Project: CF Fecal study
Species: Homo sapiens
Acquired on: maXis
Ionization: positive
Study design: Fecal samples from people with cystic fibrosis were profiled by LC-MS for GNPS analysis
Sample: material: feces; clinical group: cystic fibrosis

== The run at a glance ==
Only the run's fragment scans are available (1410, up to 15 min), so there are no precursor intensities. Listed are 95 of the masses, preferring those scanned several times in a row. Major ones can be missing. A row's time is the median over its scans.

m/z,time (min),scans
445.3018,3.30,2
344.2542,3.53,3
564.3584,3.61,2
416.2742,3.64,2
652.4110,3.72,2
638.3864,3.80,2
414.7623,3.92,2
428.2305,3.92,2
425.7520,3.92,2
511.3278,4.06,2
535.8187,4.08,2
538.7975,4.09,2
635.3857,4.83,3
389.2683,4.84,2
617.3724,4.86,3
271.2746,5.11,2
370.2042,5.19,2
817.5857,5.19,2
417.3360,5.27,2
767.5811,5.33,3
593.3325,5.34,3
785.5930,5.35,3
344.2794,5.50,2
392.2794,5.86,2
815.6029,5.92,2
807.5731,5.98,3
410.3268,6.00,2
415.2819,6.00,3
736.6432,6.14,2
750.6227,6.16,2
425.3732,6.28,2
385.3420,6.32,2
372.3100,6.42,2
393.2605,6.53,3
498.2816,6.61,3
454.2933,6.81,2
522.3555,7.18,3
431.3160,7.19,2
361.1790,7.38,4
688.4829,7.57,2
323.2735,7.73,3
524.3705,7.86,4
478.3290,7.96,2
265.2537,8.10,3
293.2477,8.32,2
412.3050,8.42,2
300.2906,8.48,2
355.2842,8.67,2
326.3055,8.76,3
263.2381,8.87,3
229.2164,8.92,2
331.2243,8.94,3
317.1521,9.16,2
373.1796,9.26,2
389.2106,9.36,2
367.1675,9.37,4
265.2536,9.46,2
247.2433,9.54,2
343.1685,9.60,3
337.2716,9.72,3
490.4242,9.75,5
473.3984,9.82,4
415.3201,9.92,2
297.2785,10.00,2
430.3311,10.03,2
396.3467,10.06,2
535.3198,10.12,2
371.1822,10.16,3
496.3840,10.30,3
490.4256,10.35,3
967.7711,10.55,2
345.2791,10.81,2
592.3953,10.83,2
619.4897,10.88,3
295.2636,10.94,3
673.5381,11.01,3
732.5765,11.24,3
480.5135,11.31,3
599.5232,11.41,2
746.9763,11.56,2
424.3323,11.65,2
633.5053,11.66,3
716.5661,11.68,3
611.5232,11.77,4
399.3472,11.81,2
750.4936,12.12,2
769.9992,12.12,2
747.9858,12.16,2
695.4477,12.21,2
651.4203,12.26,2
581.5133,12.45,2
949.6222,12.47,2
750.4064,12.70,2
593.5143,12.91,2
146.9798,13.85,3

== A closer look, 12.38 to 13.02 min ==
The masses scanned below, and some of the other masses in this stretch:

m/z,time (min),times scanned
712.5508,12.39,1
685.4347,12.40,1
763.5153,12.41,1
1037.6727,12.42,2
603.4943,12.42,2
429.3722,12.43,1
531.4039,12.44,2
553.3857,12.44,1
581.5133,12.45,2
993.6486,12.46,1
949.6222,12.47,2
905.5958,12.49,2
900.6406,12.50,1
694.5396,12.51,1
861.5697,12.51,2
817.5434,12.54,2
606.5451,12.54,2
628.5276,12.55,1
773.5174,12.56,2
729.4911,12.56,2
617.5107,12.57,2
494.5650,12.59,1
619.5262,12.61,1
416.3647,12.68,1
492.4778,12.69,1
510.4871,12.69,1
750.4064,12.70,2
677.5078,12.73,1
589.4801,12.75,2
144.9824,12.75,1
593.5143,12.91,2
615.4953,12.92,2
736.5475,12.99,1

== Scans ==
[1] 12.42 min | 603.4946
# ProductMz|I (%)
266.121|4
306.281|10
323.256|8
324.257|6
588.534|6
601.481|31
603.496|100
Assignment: Best ion formula, uncertain: C36H68NaO5+. This scan alone may not settle the call.

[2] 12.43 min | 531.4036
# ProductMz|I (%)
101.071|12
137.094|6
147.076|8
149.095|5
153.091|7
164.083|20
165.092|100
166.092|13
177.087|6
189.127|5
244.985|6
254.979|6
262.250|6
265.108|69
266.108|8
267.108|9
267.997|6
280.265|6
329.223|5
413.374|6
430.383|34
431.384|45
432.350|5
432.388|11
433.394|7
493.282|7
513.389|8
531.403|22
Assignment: [M+H]+ of C33H54O5; probably vitamin e succinate, Cc1c(C)c2c(c(C)c1OC(=O)CCC(=O)O)CCC(C)(CCCC(C)CCCC(C)CCCC(C)C)O2 or a near isomer. Likely class: Prenol lipids. This scan alone may not settle the call.
Assigned peaks:
- 153.091 C9H13O2+
- 164.083 C10H12O2+•
- 165.092 C10H13O2+
- 189.127 C13H17O+
- 430.383 C29H50O2+•
- 531.403 C33H55O5+ (precursor)
Candidates for C33H54O5 [M+H]+, with the chance of each:
- vitamin e succinate, Cc1c(C)c2c(c(C)c1OC(=O)CCC(=O)O)CCC(C)(CCCC(C)CCCC(C)CCCC(C)C)O2, p=30%
- Cc1c(C)c(OC(=O)CCC(=O)O)c(C)c2c1CCC(C)(CCCC(C)CCCC(C)CCCC(C)C)O2, p=16%
- COC(=O)CC(=O)Oc1c(C)c(C)c2c(c1C)CCC(C)(CCCC(C)CCCC(C)CCCC(C)C)O2, p=11%
- none of these, p=43%

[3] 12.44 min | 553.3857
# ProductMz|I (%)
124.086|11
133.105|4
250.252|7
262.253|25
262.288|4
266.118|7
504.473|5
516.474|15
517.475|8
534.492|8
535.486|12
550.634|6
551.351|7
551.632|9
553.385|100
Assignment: Comes out with scan 2, and together they fit one molecule, C33H54O5, as [M+H]+ there and [M+Na]+ here. That would make the ion C33H54NaO5+.

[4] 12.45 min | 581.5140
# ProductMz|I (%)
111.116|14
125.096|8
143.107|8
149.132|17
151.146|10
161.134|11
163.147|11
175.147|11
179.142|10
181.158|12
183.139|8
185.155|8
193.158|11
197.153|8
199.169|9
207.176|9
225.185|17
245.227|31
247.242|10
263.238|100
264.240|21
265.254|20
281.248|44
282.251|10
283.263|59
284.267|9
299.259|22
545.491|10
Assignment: Tentatively 12-[(Z,12R)-12-hydroxyoctadec-9-enoyl]oxyoctadecanoic acid, CCCCCCC(O)CC=CCCCCCCCC(=O)OC(CCCCCC)CCCCCCCCCCC(=O)O or a related isomer (C36H68O5, [M+H]+).
Assigned peaks:
- 111.116 C8H15+
- 125.096 C8H13O+
- 143.107 C8H15O2+
- 149.132 C11H17+
- 175.147 C13H19+
- 179.142 C12H19O+
- 181.158 C12H21O+
- 193.158 C13H21O+
- 197.153 C12H21O2+
- 199.169 C12H23O2+
- 225.185 C14H25O2+
- 245.227 C18H29+
- 247.242 C18H31+
- 263.238 C18H31O+
- 265.254 C18H33O+
- 281.248 C18H33O2+
- 283.263 C18H35O2+
- 299.259 C18H35O3+
- 545.491 C36H65O3+
Candidates for C36H68O5 [M+H]+, with the chance of each:
- 12-[(Z,12R)-12-hydroxyoctadec-9-enoyl]oxyoctadecanoic acid, CCCCCCC(O)CC=CCCCCCCCC(=O)OC(CCCCCC)CCCCCCCCCCC(=O)O, p=24%
- none of these, p=76%

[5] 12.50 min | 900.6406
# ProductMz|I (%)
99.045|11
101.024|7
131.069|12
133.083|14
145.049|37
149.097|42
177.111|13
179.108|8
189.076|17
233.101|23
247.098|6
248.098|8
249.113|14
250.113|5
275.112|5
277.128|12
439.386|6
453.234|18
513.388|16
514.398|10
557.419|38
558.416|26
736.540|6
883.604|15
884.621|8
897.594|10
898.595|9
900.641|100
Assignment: Low-mass fragments fit 149.097 C10H13O+, 99.045 C5H7O2+.

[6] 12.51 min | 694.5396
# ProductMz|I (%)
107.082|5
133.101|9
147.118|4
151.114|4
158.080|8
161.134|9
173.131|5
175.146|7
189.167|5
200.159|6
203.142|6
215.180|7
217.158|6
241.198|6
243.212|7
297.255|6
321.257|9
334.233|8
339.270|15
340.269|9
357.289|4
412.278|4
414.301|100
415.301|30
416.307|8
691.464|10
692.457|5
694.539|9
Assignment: Best ion formula, uncertain: C44H72NO5+. This scan alone may not settle the call.
Assigned peaks:
- 133.101 C10H13+
- 158.080 C7H12NO3+
- 173.131 C13H17+
- 215.180 C16H23+
- 217.158 C15H21O+
- 321.257 C24H33+
- 339.270 C24H35O+
- 414.301 C26H40NO3+
- 694.539 C44H72NO5+ (precursor)

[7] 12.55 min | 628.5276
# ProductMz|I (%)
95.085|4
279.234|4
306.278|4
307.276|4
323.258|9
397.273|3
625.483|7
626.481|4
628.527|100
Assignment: Composition C38H71NNaO4+; not identified further. Another ion of the same compound would help confirm this.

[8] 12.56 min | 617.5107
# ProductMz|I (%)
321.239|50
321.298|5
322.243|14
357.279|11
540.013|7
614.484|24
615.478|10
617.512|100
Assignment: Best ion formula, uncertain: C37H70NaO5+. This scan alone may not settle the call.

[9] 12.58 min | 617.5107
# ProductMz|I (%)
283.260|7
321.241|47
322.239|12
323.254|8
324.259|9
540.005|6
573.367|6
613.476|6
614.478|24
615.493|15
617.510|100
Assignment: Best ion formula, uncertain: C37H70NaO5+.

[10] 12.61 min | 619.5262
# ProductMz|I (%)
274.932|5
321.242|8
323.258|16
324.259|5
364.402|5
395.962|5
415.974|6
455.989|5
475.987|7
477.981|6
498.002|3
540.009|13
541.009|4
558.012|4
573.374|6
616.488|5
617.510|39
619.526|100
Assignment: Best ion formula, uncertain: C39H71O5+. This scan alone may not settle the call.

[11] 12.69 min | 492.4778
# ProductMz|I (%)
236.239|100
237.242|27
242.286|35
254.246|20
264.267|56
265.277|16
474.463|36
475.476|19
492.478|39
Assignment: Best ion formula, uncertain: C32H62NO2+. This scan alone may not settle the call.

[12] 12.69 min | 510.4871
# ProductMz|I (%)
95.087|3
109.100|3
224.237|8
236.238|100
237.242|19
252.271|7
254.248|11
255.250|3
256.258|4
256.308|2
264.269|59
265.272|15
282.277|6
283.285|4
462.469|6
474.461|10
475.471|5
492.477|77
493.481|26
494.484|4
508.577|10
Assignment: [M+H]+ of Cer 32:1;O2, C32H63NO3 (rule-based lipid annotation).
Assigned peaks:
- 224.237 C15H30N+
- 236.238 C16H30N+
- 254.248 C16H32NO+
- 264.269 C18H34N+
- 462.469 C31H60NO+
- 492.477 C32H62NO2+

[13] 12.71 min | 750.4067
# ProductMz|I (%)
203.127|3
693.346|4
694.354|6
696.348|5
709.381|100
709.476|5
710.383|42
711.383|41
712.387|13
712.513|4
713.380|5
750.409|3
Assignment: Formula candidates: C39H60NO13+, score 0.25.

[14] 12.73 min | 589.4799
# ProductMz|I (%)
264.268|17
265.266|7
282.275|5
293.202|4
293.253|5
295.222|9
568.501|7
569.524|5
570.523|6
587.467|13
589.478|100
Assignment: Best ion formula, uncertain: C32H65N2O7+.

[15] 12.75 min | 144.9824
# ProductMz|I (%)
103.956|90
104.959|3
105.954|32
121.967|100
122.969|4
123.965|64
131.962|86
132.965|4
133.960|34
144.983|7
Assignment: Reads as inorganic or metal-containing ion.

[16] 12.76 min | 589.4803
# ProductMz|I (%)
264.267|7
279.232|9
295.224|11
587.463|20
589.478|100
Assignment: Composition C35H66NaO5+; not identified further. This scan alone may not settle the call.

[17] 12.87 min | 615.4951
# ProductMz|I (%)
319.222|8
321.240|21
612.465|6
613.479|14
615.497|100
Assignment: Best ion formula, uncertain: C39H67O5+. This scan alone may not settle the call.

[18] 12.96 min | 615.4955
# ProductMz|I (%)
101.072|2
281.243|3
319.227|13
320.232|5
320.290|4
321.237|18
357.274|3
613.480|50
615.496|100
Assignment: Best ion formula, uncertain: C39H67O5+. This scan alone may not settle the call.

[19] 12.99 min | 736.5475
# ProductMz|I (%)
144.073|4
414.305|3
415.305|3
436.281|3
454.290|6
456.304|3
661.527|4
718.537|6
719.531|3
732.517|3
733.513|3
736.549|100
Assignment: Best ion formula, uncertain: C44H75NNaO6+. This scan alone may not settle the call.
Assigned peaks:
- 415.305 C23H43O6+
- 436.281 C26H39NNaO3+
- 454.290 C26H41NNaO4+
- 718.537 C44H73NNaO5+
- 736.549 C44H75NNaO6+ (precursor)
Candidates for C44H75NO6 [M+Na]+, with the chance of each:
- CCCCCCCCC=CCCCCCCCC(=O)OC1CCC2(C)C(CCC3C2CC(O)C2(C)C(C(C)CCC(=O)NCC(=O)O)CCC32)C1 (in silico), p=13%
- none of these, p=87%

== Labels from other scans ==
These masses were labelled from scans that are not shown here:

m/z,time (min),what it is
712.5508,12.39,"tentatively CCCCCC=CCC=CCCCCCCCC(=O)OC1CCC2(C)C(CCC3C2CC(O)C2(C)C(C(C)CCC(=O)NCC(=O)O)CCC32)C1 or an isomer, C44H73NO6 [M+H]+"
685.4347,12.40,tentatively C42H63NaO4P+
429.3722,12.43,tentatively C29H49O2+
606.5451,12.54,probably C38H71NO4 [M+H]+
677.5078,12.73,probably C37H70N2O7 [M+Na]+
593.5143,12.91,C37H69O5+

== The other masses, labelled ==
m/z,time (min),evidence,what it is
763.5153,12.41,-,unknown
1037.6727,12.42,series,"probably a PEG-type polymer or detergent, in a series with steps of C2H4O"
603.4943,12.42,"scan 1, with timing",probably [M+Na]+ of the molecule that gives 581.5133 (C36H68O5)
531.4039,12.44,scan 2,"likely vitamin e succinate or an isomer, C33H54O5 [M+H]+"
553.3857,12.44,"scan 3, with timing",probably [M+Na]+ of the molecule that gives 531.4039 (likely vitamin e succinate or an isomer)
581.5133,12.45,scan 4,"tentatively 12-[(Z,12R)-12-hydroxyoctadec-9-enoyl]oxyoctadecanoic acid or an isomer, C36H68O5 [M+H]+"
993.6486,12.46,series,"probably a PEG-type polymer or detergent, in a series with steps of C2H4O"
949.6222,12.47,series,"probably a PEG-type polymer or detergent, in a series with steps of C2H4O"
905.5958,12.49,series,"probably a PEG-type polymer or detergent, in a series with steps of C2H4O"
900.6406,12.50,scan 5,unknown
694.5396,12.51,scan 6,tentatively C44H72NO5+
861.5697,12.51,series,"probably a PEG-type polymer or detergent, in a series with steps of C2H4O"
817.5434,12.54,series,"probably a PEG-type polymer or detergent, in a series with steps of C2H4O"
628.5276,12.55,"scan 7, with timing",probably [M+Na]+ of the molecule that gives 606.5451 (C38H71NO4)
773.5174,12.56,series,"probably a PEG-type polymer or detergent, in a series with steps of C2H4O"
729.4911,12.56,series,"probably a PEG-type polymer or detergent, in a series with steps of C2H4O"
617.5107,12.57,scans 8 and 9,tentatively C37H70NaO5+
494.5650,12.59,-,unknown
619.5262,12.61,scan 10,tentatively C39H71O5+
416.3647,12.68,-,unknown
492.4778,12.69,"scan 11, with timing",probably [M+H-H2O]+ of the molecule that gives 510.4871 (Cer 32:1;O2)
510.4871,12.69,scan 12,"Cer 32:1;O2, C32H63NO3 [M+H]+"
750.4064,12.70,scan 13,unknown
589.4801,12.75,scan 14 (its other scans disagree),tentatively C32H65N2O7+
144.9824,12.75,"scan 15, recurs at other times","probably an inorganic or metal-containing ion (perhaps background, or a peak's tail)"
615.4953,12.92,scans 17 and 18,tentatively C39H67O5+
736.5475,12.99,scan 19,tentatively C44H75NNaO6+

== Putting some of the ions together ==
- At 12.44 min, 2 masses probably come from one molecule, likely vitamin e succinate or an isomer (C33H54O5): 531.4039 [M+H]+ and 553.3857 [M+Na]+.
- At 12.45 min, 2 masses probably come from one molecule, tentatively 12-[(Z,12R)-12-hydroxyoctadec-9-enoyl]oxyoctadecanoic acid or an isomer (C36H68O5): 581.5133 [M+H]+ and 603.4943 [M+Na]+.
- At 12.54 min, 2 masses probably come from one molecule, C38H71NO4: 606.5451 [M+H]+ and 628.5276 [M+Na]+.
- At 12.69 min, 2 masses probably come from one molecule, Cer 32:1;O2 (C32H63NO3): 510.4871 [M+H]+ and 492.4778 [M+H-H2O]+.